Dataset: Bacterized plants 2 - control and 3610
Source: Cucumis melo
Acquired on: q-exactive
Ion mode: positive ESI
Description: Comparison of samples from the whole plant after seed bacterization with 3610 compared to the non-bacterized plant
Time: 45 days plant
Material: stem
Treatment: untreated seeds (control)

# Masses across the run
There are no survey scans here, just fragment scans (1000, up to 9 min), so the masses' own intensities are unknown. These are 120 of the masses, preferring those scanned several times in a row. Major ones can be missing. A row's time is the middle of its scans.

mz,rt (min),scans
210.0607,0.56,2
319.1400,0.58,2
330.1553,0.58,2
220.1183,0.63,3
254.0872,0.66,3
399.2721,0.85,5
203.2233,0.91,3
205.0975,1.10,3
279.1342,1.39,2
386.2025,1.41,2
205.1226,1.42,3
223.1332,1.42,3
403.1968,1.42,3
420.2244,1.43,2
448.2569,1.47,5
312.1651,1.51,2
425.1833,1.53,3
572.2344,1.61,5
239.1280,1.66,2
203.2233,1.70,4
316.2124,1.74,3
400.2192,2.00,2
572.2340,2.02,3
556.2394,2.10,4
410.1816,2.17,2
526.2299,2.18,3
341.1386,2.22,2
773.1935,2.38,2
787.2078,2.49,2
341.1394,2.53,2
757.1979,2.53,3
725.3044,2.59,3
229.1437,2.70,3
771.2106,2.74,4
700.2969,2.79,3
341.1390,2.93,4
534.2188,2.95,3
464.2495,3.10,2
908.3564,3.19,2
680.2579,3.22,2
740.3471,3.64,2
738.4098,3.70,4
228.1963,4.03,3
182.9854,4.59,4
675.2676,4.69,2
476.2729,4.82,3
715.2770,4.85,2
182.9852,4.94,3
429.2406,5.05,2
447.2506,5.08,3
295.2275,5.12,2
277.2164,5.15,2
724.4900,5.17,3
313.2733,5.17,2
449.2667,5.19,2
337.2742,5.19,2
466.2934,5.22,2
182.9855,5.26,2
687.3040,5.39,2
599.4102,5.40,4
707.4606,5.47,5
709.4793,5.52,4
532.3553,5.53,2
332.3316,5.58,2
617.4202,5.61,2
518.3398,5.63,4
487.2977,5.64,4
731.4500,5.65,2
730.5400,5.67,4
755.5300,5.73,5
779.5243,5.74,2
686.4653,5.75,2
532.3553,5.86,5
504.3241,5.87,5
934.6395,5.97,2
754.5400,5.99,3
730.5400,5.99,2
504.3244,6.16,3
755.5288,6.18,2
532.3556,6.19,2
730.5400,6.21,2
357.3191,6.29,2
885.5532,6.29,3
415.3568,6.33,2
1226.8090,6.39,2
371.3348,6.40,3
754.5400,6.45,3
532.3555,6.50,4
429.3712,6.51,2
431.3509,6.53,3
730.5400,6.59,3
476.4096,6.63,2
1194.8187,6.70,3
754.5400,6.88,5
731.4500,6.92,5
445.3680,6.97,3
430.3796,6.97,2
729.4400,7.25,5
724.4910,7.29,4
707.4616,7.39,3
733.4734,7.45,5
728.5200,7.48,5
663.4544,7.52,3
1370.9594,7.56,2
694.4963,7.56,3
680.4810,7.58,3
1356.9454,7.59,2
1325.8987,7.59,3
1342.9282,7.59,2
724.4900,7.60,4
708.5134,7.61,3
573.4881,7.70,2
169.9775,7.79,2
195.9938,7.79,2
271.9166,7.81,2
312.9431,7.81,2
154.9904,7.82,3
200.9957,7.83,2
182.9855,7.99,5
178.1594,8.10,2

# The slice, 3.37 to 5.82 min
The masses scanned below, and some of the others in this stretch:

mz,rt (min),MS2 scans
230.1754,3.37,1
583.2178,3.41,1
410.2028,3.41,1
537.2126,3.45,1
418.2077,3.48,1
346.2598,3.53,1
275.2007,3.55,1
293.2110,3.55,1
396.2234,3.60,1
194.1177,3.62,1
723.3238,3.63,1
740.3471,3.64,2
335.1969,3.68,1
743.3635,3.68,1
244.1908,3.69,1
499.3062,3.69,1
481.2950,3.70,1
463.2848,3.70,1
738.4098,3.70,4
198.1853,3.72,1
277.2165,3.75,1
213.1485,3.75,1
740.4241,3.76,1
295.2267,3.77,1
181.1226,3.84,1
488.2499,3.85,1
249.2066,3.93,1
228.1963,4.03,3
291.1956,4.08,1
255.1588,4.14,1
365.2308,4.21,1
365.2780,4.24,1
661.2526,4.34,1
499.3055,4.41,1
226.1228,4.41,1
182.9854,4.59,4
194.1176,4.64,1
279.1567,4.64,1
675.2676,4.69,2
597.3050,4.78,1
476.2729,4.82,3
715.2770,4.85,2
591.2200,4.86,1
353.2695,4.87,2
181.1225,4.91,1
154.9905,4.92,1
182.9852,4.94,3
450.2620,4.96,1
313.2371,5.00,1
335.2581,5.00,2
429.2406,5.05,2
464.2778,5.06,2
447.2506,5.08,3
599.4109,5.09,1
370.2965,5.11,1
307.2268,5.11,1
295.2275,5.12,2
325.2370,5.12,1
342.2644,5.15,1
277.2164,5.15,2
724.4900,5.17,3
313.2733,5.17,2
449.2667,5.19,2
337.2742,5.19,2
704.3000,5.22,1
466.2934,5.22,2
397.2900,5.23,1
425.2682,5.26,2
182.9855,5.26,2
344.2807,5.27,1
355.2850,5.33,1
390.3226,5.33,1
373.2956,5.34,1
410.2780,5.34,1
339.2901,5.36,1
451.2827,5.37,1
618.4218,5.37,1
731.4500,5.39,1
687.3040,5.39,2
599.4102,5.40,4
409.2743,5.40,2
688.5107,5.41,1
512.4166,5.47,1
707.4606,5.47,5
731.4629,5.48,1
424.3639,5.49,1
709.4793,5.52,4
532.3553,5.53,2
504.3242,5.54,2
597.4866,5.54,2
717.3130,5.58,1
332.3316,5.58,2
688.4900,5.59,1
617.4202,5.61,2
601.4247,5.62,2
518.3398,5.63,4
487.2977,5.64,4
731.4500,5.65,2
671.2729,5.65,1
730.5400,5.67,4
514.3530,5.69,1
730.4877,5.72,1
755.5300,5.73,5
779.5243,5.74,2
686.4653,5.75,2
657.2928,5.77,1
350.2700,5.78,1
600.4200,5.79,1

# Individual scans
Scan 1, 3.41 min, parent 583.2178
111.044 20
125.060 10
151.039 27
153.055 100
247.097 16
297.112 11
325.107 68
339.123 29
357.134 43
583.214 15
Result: Best ion formula, uncertain: C31H35O11+.
Peaks:
- m/z 111.044 C6H7O2+
- m/z 125.060 C7H9O2+
- m/z 151.039 C8H7O3+
- m/z 153.055 C8H9O3+
- m/z 247.097 C14H15O4+
- m/z 297.112 C18H17O4+
- m/z 325.107 C19H17O5+
- m/z 339.123 C20H19O5+
- m/z 357.134 C20H21O6+
- m/z 583.214 C31H35O11+ precursor

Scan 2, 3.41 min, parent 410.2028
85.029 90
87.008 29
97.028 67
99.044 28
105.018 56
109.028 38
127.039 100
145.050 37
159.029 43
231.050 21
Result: Likely formula C17H28O10 ([M+NH4]+, ion C17H32NO10+).
Peaks:
- m/z 85.029 C4H5O2+
- m/z 87.008 C3H3O3+
- m/z 97.028 C5H5O2+
- m/z 99.044 C5H7O2+
- m/z 105.018 C3H5O4+
- m/z 109.028 C6H5O2+
- m/z 127.039 C6H7O3+
- m/z 145.050 C6H9O4+
- m/z 159.029 C6H7O5+
Structure candidates for C17H28O10 [M+NH4]+, most likely first:
- CCCCCCCC(=O)OC1OC(COC(=O)CC(=O)O)C(O)C(O)C1O (in silico) 19%
- not listed 81%

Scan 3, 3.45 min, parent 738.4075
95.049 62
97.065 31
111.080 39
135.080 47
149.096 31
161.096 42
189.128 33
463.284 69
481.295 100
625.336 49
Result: [M+NH4]+ of C38H56O13. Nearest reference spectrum Cucurbitacin B 2-O-beta-D-glucoside, C1C=C2C(CC(OC3OC(CO)C(O)C(O)C3O)C(=O)C2(C)C)C2(C)C(=O)CC3(C)C(C(C)(O)C(=O)C=CC(C)(C)OC(C)=O)C(O)CC3(C)C12; the fit is partial, so an isomer is as likely.
Peaks:
- m/z 95.049 C6H7O+
- m/z 97.065 C6H9O+
- m/z 111.080 C7H11O+
- m/z 135.080 C9H11O+
- m/z 149.096 C10H13O+
- m/z 161.096 C11H13O+
- m/z 189.128 C13H17O+
- m/z 481.295 C30H41O5+

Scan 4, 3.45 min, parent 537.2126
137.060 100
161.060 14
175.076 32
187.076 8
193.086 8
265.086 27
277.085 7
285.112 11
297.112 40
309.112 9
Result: Likely formula C30H32O9 ([M+H]+, ion C30H33O9+).
Peaks:
- m/z 137.060 C8H9O2+
- m/z 161.060 C10H9O2+
- m/z 175.076 C11H11O2+
- m/z 187.076 C12H11O2+
- m/z 193.086 C11H13O3+
- m/z 265.086 C17H13O3+
- m/z 277.085 C18H13O3+
- m/z 285.112 C17H17O4+
- m/z 297.112 C18H17O4+
- m/z 309.112 C19H17O4+
Structure candidates, most likely first:
- COc1cc(C2Oc3c(OC)cc(C4Oc5c(OC)cc(C=CCO)cc5C4CO)cc3C2CO)ccc1O as [M+H]+ 14%
- COc1cc(C(O)C(CO)Oc2ccc(C3Oc4c(OC)cc(C=CCO)cc4C3CO)cc2OC)ccc1O as [M+H-H2O]+ 8%
- not listed 78%

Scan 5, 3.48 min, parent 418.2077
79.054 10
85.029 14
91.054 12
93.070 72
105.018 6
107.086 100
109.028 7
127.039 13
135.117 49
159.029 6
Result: Likely formula C19H28O9 ([M+NH4]+, ion C19H32NO9+).
Peaks:
- m/z 79.054 C6H7+
- m/z 85.029 C4H5O2+
- m/z 91.054 C7H7+
- m/z 93.070 C7H9+
- m/z 105.018 C3H5O4+
- m/z 107.086 C8H11+
- m/z 109.028 C6H5O2+
- m/z 127.039 C6H7O3+
- m/z 135.117 C10H15+
- m/z 159.029 C6H7O5+

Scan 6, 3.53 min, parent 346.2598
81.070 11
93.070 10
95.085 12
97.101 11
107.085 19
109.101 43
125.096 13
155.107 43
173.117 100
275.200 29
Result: Likely formula C18H32O5 ([M+NH4]+, ion C18H36NO5+). Likely class: Fatty Acyls.
Peaks:
- m/z 81.070 C6H9+
- m/z 93.070 C7H9+
- m/z 95.085 C7H11+
- m/z 97.101 C7H13+
- m/z 107.085 C8H11+
- m/z 109.101 C8H13+
- m/z 125.096 C8H13O+
- m/z 155.107 C9H15O2+
- m/z 173.117 C9H17O3+
- m/z 275.200 C18H27O2+

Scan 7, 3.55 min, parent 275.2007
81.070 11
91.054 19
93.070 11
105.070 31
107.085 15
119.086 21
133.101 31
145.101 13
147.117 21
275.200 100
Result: Ion formula C18H27O2+; adduct and structure open.
Peaks:
- m/z 81.070 C6H9+
- m/z 91.054 C7H7+
- m/z 93.070 C7H9+
- m/z 105.070 C8H9+
- m/z 107.085 C8H11+
- m/z 119.086 C9H11+
- m/z 133.101 C10H13+
- m/z 145.101 C11H13+
- m/z 147.117 C11H15+
- m/z 275.200 C18H27O2+ precursor

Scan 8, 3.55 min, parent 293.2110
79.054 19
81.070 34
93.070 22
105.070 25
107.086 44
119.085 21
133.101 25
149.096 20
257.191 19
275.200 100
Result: Appears at about the same time as scan 6, and the two masses fit one molecule, C18H32O5, as [M+NH4]+ there and [M+H-2H2O]+ here. So this ion is probably C18H29O3+.
Peaks:
- m/z 79.054 C6H7+
- m/z 81.070 C6H9+
- m/z 93.070 C7H9+
- m/z 105.070 C8H9+
- m/z 107.086 C8H11+
- m/z 119.085 C9H11+
- m/z 133.101 C10H13+
- m/z 149.096 C10H13O+
- m/z 257.191 C18H25O+
- m/z 275.200 C18H27O2+

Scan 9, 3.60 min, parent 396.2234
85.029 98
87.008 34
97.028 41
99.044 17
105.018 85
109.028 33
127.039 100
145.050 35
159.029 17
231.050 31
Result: Likely formula C17H30O9 ([M+NH4]+, ion C17H34NO9+).
Peaks:
- m/z 85.029 C4H5O2+
- m/z 87.008 C3H3O3+
- m/z 97.028 C5H5O2+
- m/z 99.044 C5H7O2+
- m/z 105.018 C3H5O4+
- m/z 109.028 C6H5O2+
- m/z 127.039 C6H7O3+
- m/z 145.050 C6H9O4+
- m/z 159.029 C6H7O5+
Structure candidates for C17H30O9 [M+NH4]+, most likely first:
- CCCCCCCCOC1OC(COC(=O)CC(=O)O)C(O)C(O)C1O (in silico) 17%
- not listed 83%

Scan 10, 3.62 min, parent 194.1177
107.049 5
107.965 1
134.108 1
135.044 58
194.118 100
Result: Ion formula C11H16NO2+; adduct and structure open.
Peaks:
- m/z 107.049 C7H7O+
- m/z 135.044 C8H7O2+
- m/z 194.118 C11H16NO2+ precursor

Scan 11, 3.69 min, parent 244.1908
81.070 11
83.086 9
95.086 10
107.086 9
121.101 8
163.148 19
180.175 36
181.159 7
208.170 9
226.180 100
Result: Likely formula C13H25NO3 ([M+H]+, ion C13H26NO3+).
Peaks:
- m/z 81.070 C6H9+
- m/z 83.086 C6H11+
- m/z 95.086 C7H11+
- m/z 107.086 C8H11+
- m/z 121.101 C9H13+
- m/z 163.148 C12H19+
- m/z 180.175 C12H22N+
- m/z 181.159 C12H21O+
- m/z 208.170 C13H22NO+
- m/z 226.180 C13H24NO2+
Structure candidates for C13H25NO3 [M+H]+, most likely first:
- 13-amino-13-oxotridecanoic acid, NC(=O)CCCCCCCCCCCC(=O)O (in silico) 21%
- not listed 79%

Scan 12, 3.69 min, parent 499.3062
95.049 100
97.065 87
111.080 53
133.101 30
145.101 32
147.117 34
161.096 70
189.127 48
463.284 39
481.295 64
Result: Ion formula C30H43O6+; adduct and structure open.
Peaks:
- m/z 95.049 C6H7O+
- m/z 97.065 C6H9O+
- m/z 111.080 C7H11O+
- m/z 133.101 C10H13+
- m/z 145.101 C11H13+
- m/z 147.117 C11H15+
- m/z 161.096 C11H13O+
- m/z 189.127 C13H17O+
- m/z 463.284 C30H39O4+
- m/z 481.295 C30H41O5+

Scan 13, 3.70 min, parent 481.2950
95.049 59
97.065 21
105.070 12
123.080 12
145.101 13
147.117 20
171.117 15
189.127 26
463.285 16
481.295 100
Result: Ion formula C30H41O5+; adduct and structure open.
Peaks:
- m/z 95.049 C6H7O+
- m/z 97.065 C6H9O+
- m/z 105.070 C8H9+
- m/z 123.080 C8H11O+
- m/z 145.101 C11H13+
- m/z 147.117 C11H15+
- m/z 171.117 C13H15+
- m/z 189.127 C13H17O+
- m/z 463.285 C30H39O4+
- m/z 481.295 C30H41O5+ precursor

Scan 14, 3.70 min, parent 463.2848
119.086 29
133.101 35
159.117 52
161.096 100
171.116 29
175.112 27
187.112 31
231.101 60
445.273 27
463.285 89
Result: Ion formula C30H39O4+; adduct and structure open.
Peaks:
- m/z 119.086 C9H11+
- m/z 133.101 C10H13+
- m/z 159.117 C12H15+
- m/z 161.096 C11H13O+
- m/z 171.116 C13H15+
- m/z 175.112 C12H15O+
- m/z 187.112 C13H15O+
- m/z 231.101 C14H15O3+
- m/z 445.273 C30H37O3+
- m/z 463.285 C30H39O4+ precursor

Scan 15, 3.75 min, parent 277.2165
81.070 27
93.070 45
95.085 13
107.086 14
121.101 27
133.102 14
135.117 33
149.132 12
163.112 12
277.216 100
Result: Ion formula C18H29O2+; adduct and structure open.
Peaks:
- m/z 81.070 C6H9+
- m/z 93.070 C7H9+
- m/z 95.085 C7H11+
- m/z 107.086 C8H11+
- m/z 121.101 C9H13+
- m/z 133.102 C10H13+
- m/z 135.117 C10H15+
- m/z 149.132 C11H17+
- m/z 163.112 C11H15O+
- m/z 277.216 C18H29O2+ precursor

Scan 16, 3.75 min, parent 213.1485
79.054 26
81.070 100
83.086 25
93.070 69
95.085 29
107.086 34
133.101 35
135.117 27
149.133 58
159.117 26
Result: Ion formula C12H21O3+; adduct and structure open.
Peaks:
- m/z 79.054 C6H7+
- m/z 81.070 C6H9+
- m/z 83.086 C6H11+
- m/z 93.070 C7H9+
- m/z 95.085 C7H11+
- m/z 107.086 C8H11+
- m/z 133.101 C10H13+
- m/z 135.117 C10H15+
- m/z 149.133 C11H17+
- m/z 159.117 C12H15+

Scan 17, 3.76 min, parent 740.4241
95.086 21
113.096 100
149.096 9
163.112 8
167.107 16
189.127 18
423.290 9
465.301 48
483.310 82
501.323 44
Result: Likely formula C38H58O13 ([M+NH4]+, ion C38H62NO13+).
Peaks:
- m/z 95.086 C7H11+
- m/z 113.096 C7H13O+
- m/z 149.096 C10H13O+
- m/z 163.112 C11H15O+
- m/z 167.107 C10H15O2+
- m/z 189.127 C13H17O+
- m/z 423.290 C28H39O3+
- m/z 483.310 C30H43O5+
- m/z 501.323 C30H45O6+
Structure candidates for C38H58O13 [M+NH4]+, most likely first:
- Arvenin II, CC(=O)OC(C)(C)CCC(=O)C(C)(O)C1C(O)CC2(C)C3CC=C4C(CC(OC5OC(CO)C(O)C(O)C5O)C(=O)C4(C)C)C3(C)C(=O)CC12C 26%
- not listed 74%

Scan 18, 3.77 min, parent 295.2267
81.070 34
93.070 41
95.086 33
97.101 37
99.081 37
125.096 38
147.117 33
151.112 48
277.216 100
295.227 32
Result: Ion formula C18H31O3+; adduct and structure open.
Peaks:
- m/z 81.070 C6H9+
- m/z 93.070 C7H9+
- m/z 95.086 C7H11+
- m/z 97.101 C7H13+
- m/z 99.081 C6H11O+
- m/z 125.096 C8H13O+
- m/z 147.117 C11H15+
- m/z 151.112 C10H15O+
- m/z 277.216 C18H29O2+
- m/z 295.227 C18H31O3+ precursor

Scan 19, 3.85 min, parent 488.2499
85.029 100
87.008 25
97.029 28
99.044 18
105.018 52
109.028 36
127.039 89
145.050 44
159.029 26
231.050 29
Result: Likely formula C23H34O10 ([M+NH4]+, ion C23H38NO10+).
Peaks:
- m/z 85.029 C4H5O2+
- m/z 87.008 C3H3O3+
- m/z 97.029 C5H5O2+
- m/z 99.044 C5H7O2+
- m/z 105.018 C3H5O4+
- m/z 109.028 C6H5O2+
- m/z 127.039 C6H7O3+
- m/z 145.050 C6H9O4+
- m/z 159.029 C6H7O5+
- m/z 231.050 C9H11O7+
Structure candidates for C23H34O10 [M+NH4]+, most likely first:
- CC(C)(C)c1cc(OC2OC(COC(=O)CC(=O)O)C(O)C(O)C2O)cc(C(C)(C)C)c1O (in silico) 10%
- not listed 90%

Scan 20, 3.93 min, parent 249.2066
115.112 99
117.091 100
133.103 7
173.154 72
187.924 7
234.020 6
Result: Likely formula C13H28O4 ([M+H]+, ion C13H29O4+).
Peaks:
- m/z 115.112 C7H15O+
- m/z 117.091 C6H13O2+
- m/z 173.154 C10H21O2+

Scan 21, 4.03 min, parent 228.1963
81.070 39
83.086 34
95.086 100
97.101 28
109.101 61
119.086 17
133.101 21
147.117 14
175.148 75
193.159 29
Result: Ion formula C13H26NO2+; adduct and structure open. Likely class: Fatty Acyls.
Peaks:
- m/z 81.070 C6H9+
- m/z 83.086 C6H11+
- m/z 95.086 C7H11+
- m/z 97.101 C7H13+
- m/z 109.101 C8H13+
- m/z 119.086 C9H11+
- m/z 133.101 C10H13+
- m/z 147.117 C11H15+
- m/z 175.148 C13H19+
- m/z 193.159 C13H21O+

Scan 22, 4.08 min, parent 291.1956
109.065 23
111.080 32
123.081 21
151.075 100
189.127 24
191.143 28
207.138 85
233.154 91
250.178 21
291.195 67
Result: Ion formula C18H27O3+; adduct and structure open.
Peaks:
- m/z 109.065 C7H9O+
- m/z 111.080 C7H11O+
- m/z 123.081 C8H11O+
- m/z 151.075 C9H11O2+
- m/z 189.127 C13H17O+
- m/z 191.143 C13H19O+
- m/z 207.138 C13H19O2+
- m/z 233.154 C15H21O2+
- m/z 291.195 C18H27O3+ precursor

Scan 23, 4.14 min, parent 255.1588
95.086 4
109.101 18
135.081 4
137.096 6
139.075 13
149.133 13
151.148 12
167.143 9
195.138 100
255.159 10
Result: Ion formula C14H23O4+; adduct and structure open.
Peaks:
- m/z 95.086 C7H11+
- m/z 109.101 C8H13+
- m/z 135.081 C9H11O+
- m/z 137.096 C9H13O+
- m/z 139.075 C8H11O2+
- m/z 149.133 C11H17+
- m/z 151.148 C11H19+
- m/z 167.143 C11H19O+
- m/z 195.138 C12H19O2+
- m/z 255.159 C14H23O4+ precursor

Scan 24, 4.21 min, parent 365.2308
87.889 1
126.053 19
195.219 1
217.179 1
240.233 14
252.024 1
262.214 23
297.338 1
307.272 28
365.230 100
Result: Best ion formula, uncertain: C19H34NaO5+. Another ion of the same compound would help confirm this.

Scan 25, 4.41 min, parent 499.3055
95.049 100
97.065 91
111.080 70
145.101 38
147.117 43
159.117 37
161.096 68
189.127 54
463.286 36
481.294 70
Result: Ion formula C30H43O6+; adduct and structure open.
Peaks:
- m/z 95.049 C6H7O+
- m/z 97.065 C6H9O+
- m/z 111.080 C7H11O+
- m/z 145.101 C11H13+
- m/z 147.117 C11H15+
- m/z 159.117 C12H15+
- m/z 161.096 C11H13O+
- m/z 189.127 C13H17O+
- m/z 463.286 C30H39O4+
- m/z 481.294 C30H41O5+

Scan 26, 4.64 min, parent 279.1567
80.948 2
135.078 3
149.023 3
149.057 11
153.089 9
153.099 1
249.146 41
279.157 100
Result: Likely formula C14H24O4 ([M+Na]+, ion C14H24NaO4+).
Peaks:
- m/z 135.078 C7H12NaO+
- m/z 149.057 C7H10NaO2+
- m/z 153.089 C7H14NaO2+
- m/z 249.146 C13H22NaO3+
- m/z 279.157 C14H24NaO4+ precursor

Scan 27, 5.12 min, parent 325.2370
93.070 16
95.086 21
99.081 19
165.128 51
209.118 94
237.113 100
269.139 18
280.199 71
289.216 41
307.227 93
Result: Likely formula C19H32O4 ([M+H]+, ion C19H33O4+).
Peaks:
- m/z 93.070 C7H9+
- m/z 95.086 C7H11+
- m/z 99.081 C6H11O+
- m/z 165.128 C11H17O+
- m/z 209.118 C12H17O3+
- m/z 289.216 C19H29O2+
- m/z 307.227 C19H31O3+

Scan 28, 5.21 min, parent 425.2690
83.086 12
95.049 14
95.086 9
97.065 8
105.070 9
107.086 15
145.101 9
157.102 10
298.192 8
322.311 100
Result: Ion formula C27H37O4+; adduct and structure open. Some main peaks are unassigned, so the spectrum may be mixed.

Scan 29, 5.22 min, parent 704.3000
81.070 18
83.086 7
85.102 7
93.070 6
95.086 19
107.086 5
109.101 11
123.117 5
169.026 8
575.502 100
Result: Small ions: 123.117 C9H15+, 109.101 C8H13+, 107.086 C8H11+, 95.086 C7H11+, 93.070 C7H9+, 85.102 C6H13+, 83.086 C6H11+, 81.070 C6H9+.

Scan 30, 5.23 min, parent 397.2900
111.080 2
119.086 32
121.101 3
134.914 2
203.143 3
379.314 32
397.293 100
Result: Small ions: 121.101 C9H13+, 119.086 C9H11+.

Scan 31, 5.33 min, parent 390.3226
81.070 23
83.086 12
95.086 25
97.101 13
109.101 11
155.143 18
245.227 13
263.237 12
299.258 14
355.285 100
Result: Likely the lipid MG 18:1;O (C21H40O5, [M+NH4]+).
Peaks:
- m/z 81.070 C6H9+
- m/z 83.086 C6H11+
- m/z 95.086 C7H11+
- m/z 97.101 C7H13+
- m/z 109.101 C8H13+
- m/z 155.143 C10H19O+
- m/z 245.227 C18H29+
- m/z 263.237 C18H31O+
- m/z 299.258 C18H35O3+
- m/z 355.285 C21H39O4+

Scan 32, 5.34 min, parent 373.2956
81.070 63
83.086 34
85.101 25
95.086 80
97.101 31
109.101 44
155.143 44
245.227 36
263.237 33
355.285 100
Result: Elutes with scan 31, and together they fit one molecule, C21H40O5, as [M+NH4]+ there and [M+H]+ here. A weak lead: MG 18:1;O, C21H40O5, [M+H]+.
Peaks:
- m/z 81.070 C6H9+
- m/z 83.086 C6H11+
- m/z 85.101 C6H13+
- m/z 95.086 C7H11+
- m/z 97.101 C7H13+
- m/z 109.101 C8H13+
- m/z 155.143 C10H19O+
- m/z 245.227 C18H29+
- m/z 263.237 C18H31O+
- m/z 355.285 C21H39O4+

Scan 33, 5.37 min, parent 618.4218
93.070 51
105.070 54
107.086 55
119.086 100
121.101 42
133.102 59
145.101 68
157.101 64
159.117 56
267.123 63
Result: Ranked ion formulas (unconfirmed): C32H60NO10+ 0.75. Top candidate: [M+NH4]+ of C32H56O10. Assuming C32H60NO10+: fragment formulas: 267.123 C14H19O5+, 159.117 C12H15+, 157.101 C12H13+, 145.101 C11H13+, 133.102 C10H13+, 121.101 C9H13+, 119.086 C9H11+, 107.086 C8H11+, 105.070 C8H9+, 93.070 C7H9+.

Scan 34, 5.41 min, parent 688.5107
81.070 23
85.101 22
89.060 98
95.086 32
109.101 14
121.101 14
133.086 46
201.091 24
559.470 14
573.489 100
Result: Small ions: 133.086 C6H13O3+, 121.101 C9H13+, 109.101 C8H13+, 95.086 C7H11+, 89.060 C4H9O2+, 85.101 C6H13+, 81.070 C6H9+.

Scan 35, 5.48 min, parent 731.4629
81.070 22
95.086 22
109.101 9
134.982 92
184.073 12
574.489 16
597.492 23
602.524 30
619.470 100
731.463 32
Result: Likely formula C40H69O8P ([M+Na]+, ion C40H69NaO8P+). Likely class: Glycerophospholipids.
Peaks:
- m/z 81.070 C6H9+
- m/z 95.086 C7H11+
- m/z 109.101 C8H13+
- m/z 134.982 CH5NaO4P+
- m/z 731.463 C40H69NaO8P+ precursor

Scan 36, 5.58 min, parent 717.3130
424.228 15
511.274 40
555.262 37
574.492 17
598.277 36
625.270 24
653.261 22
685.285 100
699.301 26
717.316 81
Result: Best ion formula, uncertain: C38H45N4O10+.
Peaks:
- m/z 511.274 C36H35N2O+
- m/z 598.277 C31H40N3O9+
- m/z 625.270 C37H39NO8+•
- m/z 653.261 C36H37N4O8+
- m/z 685.285 C37H41N4O9+
- m/z 699.301 C38H43N4O9+
- m/z 717.316 C38H45N4O10+ precursor
Structure candidates for C38H44N4O10 [M+H]+, most likely first:
- COC(=O)CCc1c(CC(=O)OC)c2cc3nc(cc4nc(cc5[nH]c(cc1[nH]2)c(CCC(=O)OC)c5CC(=O)OC)C(C)(O)C4(C)O)C(C)=C3C 11%
- COC(=O)CCc1c(CC(=O)OC)c2cc3nc(cc4[nH]c(cc5nc(cc1[nH]2)C(O)(CCC(=O)OC)C5(O)CC(=O)OC)c(C)c4C)C(C)=C3C 7%
- not listed 82%

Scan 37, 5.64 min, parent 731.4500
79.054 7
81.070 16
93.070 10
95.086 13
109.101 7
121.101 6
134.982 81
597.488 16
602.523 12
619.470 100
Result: Small ions: 121.101 C9H13+, 109.101 C8H13+, 95.086 C7H11+, 93.070 C7H9+, 81.070 C6H9+, 79.054 C6H7+.

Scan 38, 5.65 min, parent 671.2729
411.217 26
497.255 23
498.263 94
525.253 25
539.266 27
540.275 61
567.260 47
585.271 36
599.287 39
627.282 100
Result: Best ion formula, uncertain: C36H39N4O9+.
Peaks:
- m/z 498.263 C32H36NO4+
- m/z 525.253 C33H35NO5+•
- m/z 540.275 C34H38NO5+
- m/z 585.271 C33H37N4O6+
- m/z 599.287 C34H39N4O6+
- m/z 627.282 C35H39N4O7+

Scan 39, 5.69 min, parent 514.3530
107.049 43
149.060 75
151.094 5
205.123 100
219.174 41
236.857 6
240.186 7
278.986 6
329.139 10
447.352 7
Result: Likely formula C31H44O5 ([M+NH4]+, ion C31H48NO5+).
Peaks:
- m/z 107.049 C7H7O+
- m/z 149.060 C9H9O2+
- m/z 205.123 C13H17O2+
- m/z 219.174 C15H23O+
- m/z 329.139 C19H21O5+
Structure candidates for C31H44O5 [M+NH4]+, most likely first:
- Cc1cc(CCC(=O)O)cc(C(C)(C)C)c1OC(=O)CCc1cc(C(C)(C)C)c(O)c(C(C)(C)C)c1 15%
- not listed 85%

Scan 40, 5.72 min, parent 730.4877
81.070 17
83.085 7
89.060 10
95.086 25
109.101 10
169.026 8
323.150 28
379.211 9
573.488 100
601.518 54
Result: Small ions: 109.101 C8H13+, 95.086 C7H11+, 89.060 C4H9O2+, 83.085 C6H11+, 81.070 C6H9+. Ranked ion formulas (unconfirmed): C40H69NNaO9+ 0.12.

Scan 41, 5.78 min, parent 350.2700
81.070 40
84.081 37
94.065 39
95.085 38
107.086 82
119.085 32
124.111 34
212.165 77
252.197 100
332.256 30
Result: Small ions: 119.085 C9H11+, 107.086 C8H11+, 95.085 C7H11+, 94.065 C6H8N+, 84.081 C5H10N+, 81.070 C6H9+.

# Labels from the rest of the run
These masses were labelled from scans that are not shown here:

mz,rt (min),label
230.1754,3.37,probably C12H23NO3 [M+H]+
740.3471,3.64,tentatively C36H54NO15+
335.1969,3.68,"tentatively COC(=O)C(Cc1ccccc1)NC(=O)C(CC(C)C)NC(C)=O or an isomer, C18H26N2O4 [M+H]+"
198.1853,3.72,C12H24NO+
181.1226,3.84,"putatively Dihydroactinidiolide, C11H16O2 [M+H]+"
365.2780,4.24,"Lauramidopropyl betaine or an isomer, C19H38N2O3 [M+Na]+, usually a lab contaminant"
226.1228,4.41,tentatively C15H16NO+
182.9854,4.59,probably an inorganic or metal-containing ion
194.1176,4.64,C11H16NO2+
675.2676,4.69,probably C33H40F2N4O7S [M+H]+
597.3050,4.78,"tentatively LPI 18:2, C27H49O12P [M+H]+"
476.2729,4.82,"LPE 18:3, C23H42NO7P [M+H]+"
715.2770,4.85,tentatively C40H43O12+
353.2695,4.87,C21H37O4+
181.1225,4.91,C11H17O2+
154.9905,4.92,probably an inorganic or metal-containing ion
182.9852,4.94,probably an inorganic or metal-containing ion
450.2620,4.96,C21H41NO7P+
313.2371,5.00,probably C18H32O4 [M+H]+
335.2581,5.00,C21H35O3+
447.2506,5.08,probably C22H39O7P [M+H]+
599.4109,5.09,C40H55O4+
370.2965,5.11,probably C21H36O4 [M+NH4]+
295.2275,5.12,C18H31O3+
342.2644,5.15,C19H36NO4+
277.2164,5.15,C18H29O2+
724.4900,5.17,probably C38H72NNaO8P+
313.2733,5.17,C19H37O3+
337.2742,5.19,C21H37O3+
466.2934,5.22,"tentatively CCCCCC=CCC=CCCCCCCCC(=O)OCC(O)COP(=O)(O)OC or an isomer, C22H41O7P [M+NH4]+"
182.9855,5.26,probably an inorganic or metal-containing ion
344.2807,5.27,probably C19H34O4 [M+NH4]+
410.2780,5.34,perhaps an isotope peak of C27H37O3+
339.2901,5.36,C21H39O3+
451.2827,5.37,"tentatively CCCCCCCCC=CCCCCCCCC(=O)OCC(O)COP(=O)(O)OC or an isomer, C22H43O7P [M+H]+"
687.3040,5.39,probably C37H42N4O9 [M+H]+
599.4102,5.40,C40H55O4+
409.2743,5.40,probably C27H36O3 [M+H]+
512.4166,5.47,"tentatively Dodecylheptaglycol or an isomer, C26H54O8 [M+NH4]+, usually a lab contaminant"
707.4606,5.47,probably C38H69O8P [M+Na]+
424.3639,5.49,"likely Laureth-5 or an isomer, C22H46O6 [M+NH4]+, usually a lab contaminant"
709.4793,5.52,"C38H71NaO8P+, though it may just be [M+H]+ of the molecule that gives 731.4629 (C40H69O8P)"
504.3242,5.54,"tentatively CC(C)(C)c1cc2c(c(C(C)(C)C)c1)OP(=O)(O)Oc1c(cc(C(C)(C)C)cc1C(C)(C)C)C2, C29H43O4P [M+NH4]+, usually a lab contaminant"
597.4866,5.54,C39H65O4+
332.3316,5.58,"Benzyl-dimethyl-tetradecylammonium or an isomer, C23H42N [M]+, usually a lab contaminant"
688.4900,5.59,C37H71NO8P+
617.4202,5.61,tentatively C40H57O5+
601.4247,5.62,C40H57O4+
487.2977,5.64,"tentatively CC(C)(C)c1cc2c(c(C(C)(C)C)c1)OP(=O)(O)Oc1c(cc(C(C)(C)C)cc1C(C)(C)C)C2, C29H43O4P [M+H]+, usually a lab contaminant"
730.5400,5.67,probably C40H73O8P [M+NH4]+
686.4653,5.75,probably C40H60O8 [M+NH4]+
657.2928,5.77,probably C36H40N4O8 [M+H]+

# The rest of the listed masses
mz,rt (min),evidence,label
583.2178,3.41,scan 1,tentatively C31H35O11+
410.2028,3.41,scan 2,probably C17H28O10 [M+NH4]+
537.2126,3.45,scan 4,probably C30H32O9 [M+H]+
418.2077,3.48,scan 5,probably C19H28O9 [M+NH4]+
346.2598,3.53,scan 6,probably C18H32O5 [M+NH4]+
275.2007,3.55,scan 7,C18H27O2+
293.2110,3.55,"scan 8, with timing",probably [M+H-2H2O]+ of the molecule that gives 346.2598 (C18H32O5)
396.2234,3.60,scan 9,probably C17H30O9 [M+NH4]+
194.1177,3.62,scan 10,C11H16NO2+
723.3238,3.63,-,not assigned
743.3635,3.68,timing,probably [M+Na]+ of the molecule that gives 738.4098 (tentatively Cucurbitacin B 2-O-beta-D-glucoside or an isomer)
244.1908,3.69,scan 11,probably C13H25NO3 [M+H]+
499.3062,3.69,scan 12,C30H43O6+
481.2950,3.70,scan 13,C30H41O5+
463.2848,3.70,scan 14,C30H39O4+
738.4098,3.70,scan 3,"tentatively Cucurbitacin B 2-O-beta-D-glucoside or an isomer, C38H56O13 [M+NH4]+"
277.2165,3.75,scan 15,C18H29O2+
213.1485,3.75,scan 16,C12H21O3+
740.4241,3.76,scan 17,probably C38H58O13 [M+NH4]+
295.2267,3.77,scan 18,C18H31O3+
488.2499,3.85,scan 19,probably C23H34O10 [M+NH4]+
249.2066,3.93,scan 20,probably C13H28O4 [M+H]+
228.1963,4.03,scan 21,C13H26NO2+
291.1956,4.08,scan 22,C18H27O3+
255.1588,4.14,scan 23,C14H23O4+
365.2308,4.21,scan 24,tentatively C19H34NaO5+
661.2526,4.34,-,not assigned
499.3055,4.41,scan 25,C30H43O6+
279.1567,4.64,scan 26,probably C14H24O4 [M+Na]+
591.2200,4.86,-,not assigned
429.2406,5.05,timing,probably [M+H-H2O]+ of the molecule that gives 447.2506 (C22H39O7P)
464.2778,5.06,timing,probably [M+NH4]+ of the molecule that gives 447.2506 (C22H39O7P)
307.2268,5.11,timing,probably [M+H-H2O]+ of the molecule that gives 325.2370 (C19H32O4)
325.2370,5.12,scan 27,probably C19H32O4 [M+H]+
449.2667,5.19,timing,probably [M+H]+ of the molecule that gives 466.2934 (tentatively CCCCCC=CCC=CCCCCCCCC(=O)OCC(O)COP(=O)(O)OC or an isomer)
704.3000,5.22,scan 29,not assigned
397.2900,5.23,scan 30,not assigned
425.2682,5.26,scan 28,probably C27H37O4+ (the spectrum may be mixed)
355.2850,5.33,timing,probably [M+H-H2O]+ of the molecule that gives 390.3226 (likely MG 18:1;O)
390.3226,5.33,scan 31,"likely MG 18:1;O, C21H40O5 [M+NH4]+"
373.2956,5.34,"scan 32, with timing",probably [M+H]+ of the molecule that gives 390.3226 (likely MG 18:1;O)
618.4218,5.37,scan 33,not assigned
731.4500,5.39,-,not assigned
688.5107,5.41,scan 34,not assigned
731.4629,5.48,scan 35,probably C40H69O8P [M+Na]+
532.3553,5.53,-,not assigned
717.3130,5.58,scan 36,tentatively C38H45N4O10+
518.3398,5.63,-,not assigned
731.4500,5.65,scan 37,not assigned
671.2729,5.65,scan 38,tentatively C36H39N4O9+
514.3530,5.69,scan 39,probably C31H44O5 [M+NH4]+
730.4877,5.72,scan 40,not assigned
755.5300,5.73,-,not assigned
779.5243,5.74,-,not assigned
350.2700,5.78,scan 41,not assigned
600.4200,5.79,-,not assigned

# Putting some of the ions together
- At 3.53 min, 2 masses probably come from one molecule, C18H32O5: 346.2598 [M+NH4]+ and 293.2110 [M+H-2H2O]+.
- At 3.70 min, 2 masses probably come from one molecule, tentatively Cucurbitacin B 2-O-beta-D-glucoside or an isomer (C38H56O13): 738.4098 [M+NH4]+ and 743.3635 [M+Na]+.
- At 5.08 min, 3 masses probably come from one molecule, C22H39O7P: 447.2506 [M+H]+, 464.2778 [M+NH4]+ and 429.2406 [M+H-H2O]+.
- At 5.12 min, 2 masses probably come from one molecule, C19H32O4: 325.2370 [M+H]+ and 307.2268 [M+H-H2O]+.
- At 5.22 min, 2 masses probably come from one molecule, tentatively CCCCCC=CCC=CCCCCCCCC(=O)OCC(O)COP(=O)(O)OC or an isomer (C22H41O7P): 466.2934 [M+NH4]+ and 449.2667 [M+H]+.
- At 5.33 min, 3 masses probably come from one molecule, likely MG 18:1;O (C21H40O5): 390.3226 [M+NH4]+, 373.2956 [M+H]+ and 355.2850 [M+H-H2O]+.